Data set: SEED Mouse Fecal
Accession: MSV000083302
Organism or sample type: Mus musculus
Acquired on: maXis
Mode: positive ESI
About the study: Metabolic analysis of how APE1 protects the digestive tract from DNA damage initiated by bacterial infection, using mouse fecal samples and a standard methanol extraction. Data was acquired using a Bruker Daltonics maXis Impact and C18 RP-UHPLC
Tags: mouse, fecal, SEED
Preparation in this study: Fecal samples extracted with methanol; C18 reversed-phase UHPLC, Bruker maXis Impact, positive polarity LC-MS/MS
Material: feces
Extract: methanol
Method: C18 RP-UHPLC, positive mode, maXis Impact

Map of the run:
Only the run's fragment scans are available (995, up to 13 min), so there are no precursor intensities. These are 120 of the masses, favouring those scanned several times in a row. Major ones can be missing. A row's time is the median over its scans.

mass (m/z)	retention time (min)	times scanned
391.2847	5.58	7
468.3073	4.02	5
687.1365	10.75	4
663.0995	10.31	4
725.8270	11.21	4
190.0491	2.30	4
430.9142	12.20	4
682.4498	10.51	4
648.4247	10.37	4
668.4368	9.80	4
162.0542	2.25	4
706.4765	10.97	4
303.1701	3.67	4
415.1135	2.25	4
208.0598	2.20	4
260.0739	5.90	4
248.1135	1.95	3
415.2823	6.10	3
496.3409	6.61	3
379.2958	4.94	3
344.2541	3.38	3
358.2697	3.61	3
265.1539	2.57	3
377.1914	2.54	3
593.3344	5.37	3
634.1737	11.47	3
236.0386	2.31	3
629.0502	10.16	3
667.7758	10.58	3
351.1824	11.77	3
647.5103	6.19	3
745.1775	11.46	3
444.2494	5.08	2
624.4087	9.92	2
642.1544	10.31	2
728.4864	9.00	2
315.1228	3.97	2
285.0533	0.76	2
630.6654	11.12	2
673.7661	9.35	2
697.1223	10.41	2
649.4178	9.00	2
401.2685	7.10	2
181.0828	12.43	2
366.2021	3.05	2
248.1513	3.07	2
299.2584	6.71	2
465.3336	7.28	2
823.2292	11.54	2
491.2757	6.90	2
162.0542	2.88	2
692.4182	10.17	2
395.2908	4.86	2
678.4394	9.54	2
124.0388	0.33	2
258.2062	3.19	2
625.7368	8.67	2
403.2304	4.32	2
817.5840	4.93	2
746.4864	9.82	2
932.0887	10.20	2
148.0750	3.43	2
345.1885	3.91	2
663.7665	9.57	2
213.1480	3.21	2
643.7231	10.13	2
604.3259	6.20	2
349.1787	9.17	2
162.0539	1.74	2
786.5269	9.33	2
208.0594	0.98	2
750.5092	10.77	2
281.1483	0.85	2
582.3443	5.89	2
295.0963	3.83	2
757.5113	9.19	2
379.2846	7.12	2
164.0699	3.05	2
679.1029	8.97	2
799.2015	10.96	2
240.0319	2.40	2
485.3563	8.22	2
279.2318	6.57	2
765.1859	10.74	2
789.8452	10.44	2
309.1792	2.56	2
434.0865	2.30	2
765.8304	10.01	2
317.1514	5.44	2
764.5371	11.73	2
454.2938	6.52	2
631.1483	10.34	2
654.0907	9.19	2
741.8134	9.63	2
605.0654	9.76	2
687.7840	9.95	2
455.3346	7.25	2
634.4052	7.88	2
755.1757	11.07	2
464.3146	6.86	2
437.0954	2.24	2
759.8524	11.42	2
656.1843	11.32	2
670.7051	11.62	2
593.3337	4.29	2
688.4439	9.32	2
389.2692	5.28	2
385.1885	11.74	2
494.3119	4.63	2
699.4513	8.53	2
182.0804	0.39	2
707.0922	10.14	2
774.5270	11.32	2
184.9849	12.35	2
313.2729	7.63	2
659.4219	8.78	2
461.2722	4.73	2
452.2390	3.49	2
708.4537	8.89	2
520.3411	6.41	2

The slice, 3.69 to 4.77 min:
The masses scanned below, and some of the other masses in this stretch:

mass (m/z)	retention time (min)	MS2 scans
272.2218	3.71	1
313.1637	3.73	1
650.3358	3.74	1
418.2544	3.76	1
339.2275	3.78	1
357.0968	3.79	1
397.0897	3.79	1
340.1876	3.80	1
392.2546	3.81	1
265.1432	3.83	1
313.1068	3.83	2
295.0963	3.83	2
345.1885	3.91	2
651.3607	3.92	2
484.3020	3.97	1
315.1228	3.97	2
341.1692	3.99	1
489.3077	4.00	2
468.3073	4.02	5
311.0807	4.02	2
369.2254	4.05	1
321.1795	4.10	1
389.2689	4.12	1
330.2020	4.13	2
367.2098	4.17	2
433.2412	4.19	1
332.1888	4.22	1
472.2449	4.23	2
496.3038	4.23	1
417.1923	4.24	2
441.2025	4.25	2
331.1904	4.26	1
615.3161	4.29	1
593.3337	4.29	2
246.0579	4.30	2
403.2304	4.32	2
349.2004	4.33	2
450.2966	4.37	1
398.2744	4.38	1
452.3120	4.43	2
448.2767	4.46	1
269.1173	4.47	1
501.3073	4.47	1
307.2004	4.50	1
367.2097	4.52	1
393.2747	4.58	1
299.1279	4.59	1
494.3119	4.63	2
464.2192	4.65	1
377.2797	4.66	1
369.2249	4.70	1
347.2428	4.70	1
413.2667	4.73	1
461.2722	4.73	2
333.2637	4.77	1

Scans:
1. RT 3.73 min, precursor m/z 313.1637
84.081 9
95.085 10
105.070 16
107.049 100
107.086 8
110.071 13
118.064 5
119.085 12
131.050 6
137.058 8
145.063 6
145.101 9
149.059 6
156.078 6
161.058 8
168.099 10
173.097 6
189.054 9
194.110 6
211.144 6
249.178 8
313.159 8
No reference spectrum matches. No formula scored well. Fragments with one fitting formula: 145.101 C11H13+, 119.085 C9H11+, 107.086 C8H11+, 105.070 C8H9+, 95.085 C7H11+, 84.081 C5H10N+.

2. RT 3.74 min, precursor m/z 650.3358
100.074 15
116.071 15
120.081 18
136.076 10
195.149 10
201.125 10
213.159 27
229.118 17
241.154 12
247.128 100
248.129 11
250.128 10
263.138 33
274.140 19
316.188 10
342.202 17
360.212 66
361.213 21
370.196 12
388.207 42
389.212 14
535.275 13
Likely formula C31H47N5O10 ([M+H]+, ion C31H48N5O10+). Likely class: Carboxylic acids and derivatives.
Peak formulas, by exact mass: 535.275: C26H39N4O8+ loss of C5H9NO2; 388.207: C17H30N3O7+; 370.196: C17H28N3O6+; 360.212: C16H30N3O6+; 342.202: C16H28N3O5+; 274.140: C11H20N3O5+; 263.138: C14H19N2O3+; 247.128: C10H19N2O5+; 241.154: C12H21N2O3+; 229.118: C10H17N2O4+; 213.159: C11H21N2O2+; 195.149: C11H19N2O+; 136.076: C8H10NO+; 120.081: C8H10N+; 116.071: C5H10NO2+

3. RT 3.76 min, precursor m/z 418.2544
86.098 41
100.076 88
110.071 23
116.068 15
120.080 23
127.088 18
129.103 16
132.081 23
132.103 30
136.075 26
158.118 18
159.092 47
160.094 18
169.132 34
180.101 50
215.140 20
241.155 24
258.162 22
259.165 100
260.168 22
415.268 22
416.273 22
Tentative composition C22H33N4O4+. What was isolated is the M+1 isotope of that ion.

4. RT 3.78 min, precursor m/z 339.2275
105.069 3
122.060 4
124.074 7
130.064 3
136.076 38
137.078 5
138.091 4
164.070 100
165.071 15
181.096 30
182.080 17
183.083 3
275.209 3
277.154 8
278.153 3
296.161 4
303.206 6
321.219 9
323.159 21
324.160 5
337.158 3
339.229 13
Tentative composition C18H31N2O4+.
Peak formulas, by exact mass: 339.229: C18H31N2O4+ precursor; 303.206: C18H27N2O2+ loss of 2 H2O; 277.154: C15H21N2O3+; 182.080: C9H12NO3+ loss of C9H19NO; 181.096: C9H13N2O2+ loss of C9H18O2; 164.070: C9H10NO2+ loss of C9H21NO2; 138.091: C8H12NO+; 136.076: C8H10NO+; 124.074: C7H10NO+; 122.060: C7H8NO+

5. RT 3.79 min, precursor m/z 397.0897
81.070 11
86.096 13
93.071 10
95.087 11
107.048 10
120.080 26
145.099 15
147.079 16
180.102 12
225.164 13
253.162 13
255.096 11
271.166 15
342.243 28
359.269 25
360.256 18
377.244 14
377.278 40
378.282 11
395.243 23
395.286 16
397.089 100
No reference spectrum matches. No formula scored well. Fragments with one fitting formula: 120.080 C8H10N+, 86.096 C5H12N+, 81.070 C6H9+.

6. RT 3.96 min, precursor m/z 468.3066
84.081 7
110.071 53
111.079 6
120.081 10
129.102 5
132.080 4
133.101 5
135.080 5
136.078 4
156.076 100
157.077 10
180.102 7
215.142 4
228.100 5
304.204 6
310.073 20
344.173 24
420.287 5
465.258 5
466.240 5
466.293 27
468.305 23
Tentative composition C24H42N3O6+.
Peak formulas, by exact mass: 468.305: C24H42N3O6+ precursor; 420.287: C23H38N3O4+ loss of CH4O2; 304.204: C22H26N+; 228.100: C14H14NO2+; 215.142: C15H19O+; 180.102: C10H14NO2+; 157.077: C10H9N2+; 156.076: C6H10N3O2+; 135.080: C9H11O+; 133.101: C10H13+; 132.080: C9H10N+; 129.102: C6H13N2O+; 120.081: C8H10N+; 110.071: C5H8N3+; 84.081: C5H10N+

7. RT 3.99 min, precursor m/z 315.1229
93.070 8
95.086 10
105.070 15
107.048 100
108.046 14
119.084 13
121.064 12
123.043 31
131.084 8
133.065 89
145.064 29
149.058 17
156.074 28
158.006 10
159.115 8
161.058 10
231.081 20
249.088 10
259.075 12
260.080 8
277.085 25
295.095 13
Likely formula C18H18O5 ([M+H]+, ion C18H19O5+).
Chance of each structure for C18H18O5 [M+H]+: 0.05 5-Hydroxyenterolactone, O=C1OCC(Cc2cccc(O)c2)C1Cc1cc(O)cc(O)c1; 0.05 6-Hydroxyenterolactone, O=C1OCC(Cc2cccc(O)c2)C1Cc1cc(O)ccc1O; 0.05 4'-Hydroxyenterolactone, O=C1OCC(Cc2ccc(O)c(O)c2)C1Cc1cccc(O)c1; 0.05 4-Hydroxyenterolactone, O=C1OCC(Cc2cccc(O)c2)C1Cc1ccc(O)c(O)c1; 0.03 7-Hydroxyenterolactone, O=C1OCC(Cc2cccc(O)c2)C1C(O)c1cccc(O)c1; 0.77 something else
Peak formulas, by exact mass: 231.081: C17H11O+; 159.115: C12H15+ loss of C6H4O5; 149.058: C9H9O2+ loss of C9H10O3; 145.064: C10H9O+ loss of C8H10O4; 133.065: C9H9O+ loss of C9H10O4; 131.084: C10H11+ loss of C8H8O5; 121.064: C8H9O+ loss of C10H10O4; 107.048: C7H7O+; 105.070: C8H9+; 95.086: C7H11+; 93.070: C7H9+

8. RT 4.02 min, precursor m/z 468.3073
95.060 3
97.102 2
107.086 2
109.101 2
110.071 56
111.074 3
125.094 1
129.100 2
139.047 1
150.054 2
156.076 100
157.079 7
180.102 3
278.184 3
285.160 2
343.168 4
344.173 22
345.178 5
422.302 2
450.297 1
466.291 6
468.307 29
Likely formula C24H41N3O6 ([M+H]+, ion C24H42N3O6+). A better scan would help confirm this.
Peak formulas, by exact mass: 468.307: C24H42N3O6+ precursor; 156.076: C6H10N3O2+; 110.071: C5H8N3+

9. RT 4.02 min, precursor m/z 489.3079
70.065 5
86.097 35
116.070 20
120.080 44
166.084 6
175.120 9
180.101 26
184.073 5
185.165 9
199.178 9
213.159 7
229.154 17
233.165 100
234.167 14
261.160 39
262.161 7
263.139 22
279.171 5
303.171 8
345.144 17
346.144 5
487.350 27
Likely formula C26H40N4O5 ([M+H]+, ion C26H41N4O5+).
Peak formulas, by exact mass: 345.144: C18H21N2O5+ loss of C8H20N2; 303.171: C17H23N2O3+ loss of C9H18N2O2; 279.171: C15H23N2O3+; 263.139: C14H19N2O3+; 261.160: C15H21N2O2+; 233.165: C14H21N2O+; 229.154: C11H21N2O3+; 213.159: C11H21N2O2+; 199.178: C11H23N2O+; 185.165: C10H21N2O+; 180.101: C10H14NO2+; 120.080: C8H10N+; 116.070: C5H10NO2+; 86.097: C5H12N+; 70.065: C4H8N+

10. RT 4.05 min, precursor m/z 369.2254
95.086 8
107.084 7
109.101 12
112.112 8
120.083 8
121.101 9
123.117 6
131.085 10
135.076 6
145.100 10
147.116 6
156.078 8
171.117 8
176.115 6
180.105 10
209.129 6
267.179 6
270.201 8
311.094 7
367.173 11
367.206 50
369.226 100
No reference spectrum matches. No formula scored well. Fragments with one fitting formula: 171.117 C13H15+, 147.116 C11H15+, 131.085 C10H11+, 123.117 C9H15+, 121.101 C9H13+, 112.112 C7H14N+, 109.101 C8H13+, 95.086 C7H11+.

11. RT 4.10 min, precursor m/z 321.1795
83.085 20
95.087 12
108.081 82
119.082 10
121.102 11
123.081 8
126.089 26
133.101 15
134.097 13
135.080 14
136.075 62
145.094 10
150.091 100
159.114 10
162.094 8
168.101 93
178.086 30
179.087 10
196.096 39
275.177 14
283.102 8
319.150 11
Likely formula C17H24N2O4 ([M+H]+, ion C17H25N2O4+).
Peak formulas, by exact mass: 196.096: C10H14NO3+ loss of C7H11NO; 178.086: C10H12NO2+ loss of C7H13NO2; 168.101: C9H14NO2+ loss of C8H11NO2; 150.091: C9H12NO+ loss of C8H13NO3; 136.075: C8H10NO+ loss of C9H15NO3; 135.080: C9H11O+ loss of C8H14N2O3; 134.097: C9H12N+ loss of C8H13NO4; 133.101: C10H13+ loss of C7H12N2O4; 123.081: C8H11O+ loss of C9H14N2O3; 121.102: C9H13+; 119.082: C4H11N2O2+; 108.081: C7H10N+; 83.085: C6H11+

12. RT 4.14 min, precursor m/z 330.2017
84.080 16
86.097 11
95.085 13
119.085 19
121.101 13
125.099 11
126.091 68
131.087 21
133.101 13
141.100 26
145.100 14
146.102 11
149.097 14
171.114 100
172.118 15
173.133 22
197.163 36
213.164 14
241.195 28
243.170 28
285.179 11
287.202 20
Tentative composition C15H28N3O5+. A better scan would help confirm this.
Peak formulas, by exact mass: 285.179: C14H25N2O4+ loss of CH3NO; 243.170: C12H23N2O3+ loss of C3H5NO2; 173.133: C13H17+; 171.114: C8H15N2O2+ loss of C7H13NO3; 145.100: C11H13+; 133.101: C10H13+ loss of C5H15N3O5; 126.091: C7H12NO+; 121.101: C9H13+; 119.085: C9H11+; 95.085: C7H11+; 86.097: C5H12N+; 84.080: C5H10N+

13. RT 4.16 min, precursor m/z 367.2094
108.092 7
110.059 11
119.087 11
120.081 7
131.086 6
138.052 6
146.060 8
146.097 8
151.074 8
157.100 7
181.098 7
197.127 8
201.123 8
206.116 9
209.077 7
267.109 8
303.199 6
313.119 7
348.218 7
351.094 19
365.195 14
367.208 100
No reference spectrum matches. No formula scored well. Fragments with one fitting formula: 157.100 C12H13+, 131.086 C10H11+, 120.081 C8H10N+.

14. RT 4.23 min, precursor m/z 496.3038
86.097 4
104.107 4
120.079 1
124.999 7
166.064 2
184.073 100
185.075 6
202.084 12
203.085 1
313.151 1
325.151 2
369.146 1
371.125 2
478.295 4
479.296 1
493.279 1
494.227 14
A weak lead: PC 15:0, C23H46NO8P, [M+H]+.
Peak formulas, by exact mass: 202.084: C5H17NO5P+; 184.073: C5H15NO4P+; 124.999: C2H6O4P+

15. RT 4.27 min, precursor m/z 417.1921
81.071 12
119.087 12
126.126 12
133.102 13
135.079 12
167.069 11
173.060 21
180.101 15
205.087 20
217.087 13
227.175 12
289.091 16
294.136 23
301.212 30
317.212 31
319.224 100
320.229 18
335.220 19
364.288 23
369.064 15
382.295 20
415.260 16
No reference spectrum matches. No formula scored well. Fragments with one fitting formula: 133.102 C10H13+.

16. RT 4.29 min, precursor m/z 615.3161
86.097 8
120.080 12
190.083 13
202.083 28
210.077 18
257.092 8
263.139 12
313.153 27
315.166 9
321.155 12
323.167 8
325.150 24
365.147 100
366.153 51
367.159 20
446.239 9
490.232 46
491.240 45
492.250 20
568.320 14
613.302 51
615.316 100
[M+Na]+ of C33H44N4O6; best candidate, uncertain: Urobilinogen, CCC1=C(C)C(Cc2[nH]c(Cc3[nH]c(CC4NC(=O)C(C)=C4CC)c(C)c3CCC(=O)O)c(CCC(=O)O)c2C)NC1=O. Likely class: Tetrapyrroles and derivatives.
Chance of each structure for C33H44N4O6 [M+Na]+: 0.59 Urobilinogen, CCC1=C(C)C(Cc2[nH]c(Cc3[nH]c(CC4NC(=O)C(C)=C4CC)c(C)c3CCC(=O)O)c(CCC(=O)O)c2C)NC1=O; 0.05 CCC1=C(C)C(Cc2[nH]c(Cc3[nH]c(CC4NC(=O)C(CC)=C4C)c(C)c3CCC(=O)O)c(CCC(=O)O)c2C)NC1=O; 0.36 something else
Peak formulas, by exact mass: 615.316: C33H44N4NaO6+ precursor; 446.239: C25H33N3NaO3+ loss of C8H11NO3; 323.167: C13H24N4NaO4+; 120.080: C8H10N+; 86.097: C5H12N+

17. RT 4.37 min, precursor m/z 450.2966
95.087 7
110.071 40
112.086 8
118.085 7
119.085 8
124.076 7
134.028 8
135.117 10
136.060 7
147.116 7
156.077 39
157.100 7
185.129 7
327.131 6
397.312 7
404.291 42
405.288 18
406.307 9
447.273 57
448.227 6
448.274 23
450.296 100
Tentative composition C24H40N3O5+.
Peak formulas, by exact mass: 450.296: C24H40N3O5+ precursor; 406.307: C23H40N3O3+ loss of CO2; 404.291: C23H38N3O3+ loss of CH2O2; 185.129: C9H17N2O2+; 157.100: C12H13+; 156.077: C6H10N3O2+; 147.116: C11H15+; 136.060: C4H10NO4+; 135.117: C10H15+; 124.076: C7H10NO+; 119.085: C9H11+; 118.085: C5H12NO2+; 112.086: C5H10N3+; 110.071: C5H8N3+

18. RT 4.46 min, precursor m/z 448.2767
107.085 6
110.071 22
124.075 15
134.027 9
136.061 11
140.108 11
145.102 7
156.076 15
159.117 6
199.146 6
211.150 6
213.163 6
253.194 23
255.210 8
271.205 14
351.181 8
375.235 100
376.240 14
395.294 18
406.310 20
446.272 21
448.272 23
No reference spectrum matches. No formula scored well. Fragments with one fitting formula: 159.117 C12H15+, 145.102 C11H13+.

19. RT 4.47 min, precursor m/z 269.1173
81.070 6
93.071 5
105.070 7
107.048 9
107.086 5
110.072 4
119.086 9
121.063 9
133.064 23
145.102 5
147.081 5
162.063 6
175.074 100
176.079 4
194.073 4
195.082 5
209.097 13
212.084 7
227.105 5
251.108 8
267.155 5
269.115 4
Ion formula C17H17O3+; adduct and structure open. A better scan would help confirm this.
Peak formulas, by exact mass: 269.115: C17H17O3+ precursor; 227.105: C15H15O2+ loss of C2H2O; 209.097: C15H13O+ loss of C2H4O2; 175.074: C11H11O2+ loss of C6H6O; 147.081: C10H11O+ loss of C7H6O2; 145.102: C11H13+ loss of C6H4O3; 133.064: C9H9O+ loss of C8H8O2; 119.086: C9H11+ loss of C8H6O3; 107.086: C8H11+ loss of C9H6O3; 107.048: C7H7O+ loss of C10H10O2; 105.070: C8H9+ loss of C9H8O3; 93.071: C7H9+ loss of C10H8O3; 81.070: C6H9+ loss of C11H8O3

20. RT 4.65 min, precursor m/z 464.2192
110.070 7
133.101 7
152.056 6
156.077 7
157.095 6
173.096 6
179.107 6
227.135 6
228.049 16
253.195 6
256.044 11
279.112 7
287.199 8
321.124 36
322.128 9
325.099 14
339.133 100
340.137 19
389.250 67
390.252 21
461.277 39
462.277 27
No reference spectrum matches. No formula scored well. Fragments with one fitting formula: 133.101 C10H13+, 110.070 C5H8N3+.

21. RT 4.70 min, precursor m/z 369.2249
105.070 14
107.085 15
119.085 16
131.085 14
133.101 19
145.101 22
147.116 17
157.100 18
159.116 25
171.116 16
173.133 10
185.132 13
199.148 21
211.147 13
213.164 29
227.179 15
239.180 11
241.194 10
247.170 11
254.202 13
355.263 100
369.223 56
Tentative composition C20H33O6+. This ion alone may not settle the call.
Peak formulas, by exact mass: 369.223: C20H33O6+ precursor; 254.202: C19H26+•; 247.170: C16H23O2+ loss of C4H10O4; 241.194: C18H25+; 239.180: C18H23+; 227.179: C17H23+; 199.148: C15H19+; 185.132: C14H17+; 173.133: C13H17+ loss of C7H16O6; 171.116: C13H15+; 159.116: C12H15+; 157.100: C12H13+; 147.116: C11H15+; 145.101: C11H13+; 133.101: C10H13+; 131.085: C10H11+; 119.085: C9H11+; 107.085: C8H11+; 105.070: C8H9+

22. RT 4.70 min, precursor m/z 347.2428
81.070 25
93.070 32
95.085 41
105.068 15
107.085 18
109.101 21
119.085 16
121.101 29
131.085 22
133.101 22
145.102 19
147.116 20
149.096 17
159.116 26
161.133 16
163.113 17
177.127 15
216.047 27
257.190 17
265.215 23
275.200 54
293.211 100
Likely formula C18H34O6 ([M+H]+, ion C18H35O6+). Likely class: Fatty Acyls.
Peak formulas, by exact mass: 293.211: C18H29O3+ loss of 3 H2O; 275.200: C18H27O2+; 265.215: C17H29O2+; 257.190: C18H25O+; 177.127: C12H17O+; 159.116: C12H15+; 149.096: C10H13O+; 147.116: C11H15+; 145.102: C11H13+; 133.101: C10H13+; 131.085: C10H11+; 121.101: C9H13+; 119.085: C9H11+; 109.101: C8H13+; 107.085: C8H11+; 95.085: C7H11+; 93.070: C7H9+; 81.070: C6H9+

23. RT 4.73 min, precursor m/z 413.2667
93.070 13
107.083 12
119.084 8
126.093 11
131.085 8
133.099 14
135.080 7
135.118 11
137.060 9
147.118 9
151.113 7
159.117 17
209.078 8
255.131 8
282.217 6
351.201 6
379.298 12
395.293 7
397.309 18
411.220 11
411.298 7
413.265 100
Tentative composition C24H38NaO4+. A better scan would help confirm this.

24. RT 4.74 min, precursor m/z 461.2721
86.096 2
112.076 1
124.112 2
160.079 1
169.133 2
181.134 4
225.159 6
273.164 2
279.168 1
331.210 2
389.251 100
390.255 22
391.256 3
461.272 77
Likely formula C21H42O9 ([M+Na]+, ion C21H42NaO9+). A better scan would help confirm this.
Chance of each structure for C21H42O9 [M+Na]+: 0.17 CC(O)COC(C)COC(C)COC(C)COC(C)COC(C)COCCC(=O)O; 0.08 CC(O)COC(C)COC(C)COC(C)COC(C)COC(C)COC(C)C(=O)O (in silico); 0.75 something else

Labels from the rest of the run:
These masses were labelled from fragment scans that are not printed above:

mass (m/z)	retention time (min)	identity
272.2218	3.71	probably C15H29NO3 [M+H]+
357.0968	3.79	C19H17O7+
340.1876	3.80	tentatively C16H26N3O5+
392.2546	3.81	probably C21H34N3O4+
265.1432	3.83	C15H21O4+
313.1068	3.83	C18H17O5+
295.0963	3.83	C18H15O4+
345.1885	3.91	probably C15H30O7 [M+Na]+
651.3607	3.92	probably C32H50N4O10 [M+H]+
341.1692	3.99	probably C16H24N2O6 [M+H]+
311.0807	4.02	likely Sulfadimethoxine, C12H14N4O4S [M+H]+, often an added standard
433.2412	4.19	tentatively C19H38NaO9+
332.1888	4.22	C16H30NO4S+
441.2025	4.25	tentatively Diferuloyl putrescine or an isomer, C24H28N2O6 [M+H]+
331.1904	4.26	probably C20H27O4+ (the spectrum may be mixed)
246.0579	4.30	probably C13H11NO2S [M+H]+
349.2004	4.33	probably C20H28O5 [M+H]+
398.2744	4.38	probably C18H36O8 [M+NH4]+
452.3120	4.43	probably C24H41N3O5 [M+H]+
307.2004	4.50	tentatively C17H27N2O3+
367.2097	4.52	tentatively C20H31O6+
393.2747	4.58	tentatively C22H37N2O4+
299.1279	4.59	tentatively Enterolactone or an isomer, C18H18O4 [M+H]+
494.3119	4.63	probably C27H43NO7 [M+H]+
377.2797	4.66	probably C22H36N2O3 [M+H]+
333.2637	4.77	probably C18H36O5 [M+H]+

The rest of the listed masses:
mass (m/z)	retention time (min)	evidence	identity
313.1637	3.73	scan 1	unknown
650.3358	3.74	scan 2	probably C31H47N5O10 [M+H]+
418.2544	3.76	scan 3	perhaps an isotope peak of C22H33N4O4+
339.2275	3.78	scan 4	tentatively C18H31N2O4+
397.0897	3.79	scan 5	unknown
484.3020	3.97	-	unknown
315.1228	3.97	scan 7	probably C18H18O5 [M+H]+
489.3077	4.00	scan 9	probably C26H40N4O5 [M+H]+
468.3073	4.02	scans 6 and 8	probably C24H41N3O6 [M+H]+
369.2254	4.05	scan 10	unknown
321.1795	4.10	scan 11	probably C17H24N2O4 [M+H]+
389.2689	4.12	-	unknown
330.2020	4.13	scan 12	tentatively C15H28N3O5+
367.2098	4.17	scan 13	unknown
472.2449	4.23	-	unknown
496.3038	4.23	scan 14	tentatively PC 15:0, C23H46NO8P [M+H]+
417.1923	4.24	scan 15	unknown
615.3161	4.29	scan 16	tentatively Urobilinogen, C33H44N4O6 [M+Na]+
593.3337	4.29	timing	probably [M+H]+ of the molecule that gives 615.3161 (tentatively Urobilinogen)
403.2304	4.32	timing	probably [M+Na]+ of the molecule that gives 398.2744 (C18H36O8)
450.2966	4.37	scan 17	tentatively C24H40N3O5+
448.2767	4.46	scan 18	unknown
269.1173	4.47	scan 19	probably C17H17O3+
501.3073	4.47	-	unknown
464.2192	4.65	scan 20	unknown
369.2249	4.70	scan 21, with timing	tentatively C20H33O6+, though it may just be [M+Na]+ of the molecule that gives 347.2428 (C18H34O6)
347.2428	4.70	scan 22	probably C18H34O6 [M+H]+
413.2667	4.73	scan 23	tentatively C24H38NaO4+
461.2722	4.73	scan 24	probably C21H42O9 [M+Na]+

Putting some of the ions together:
- At 4.29 min, 2 masses probably come from one molecule, tentatively Urobilinogen (C33H44N4O6): 615.3161 [M+Na]+ and 593.3337 [M+H]+.
- At 4.38 min, 2 masses probably come from one molecule, C18H36O8: 398.2744 [M+NH4]+ and 403.2304 [M+Na]+.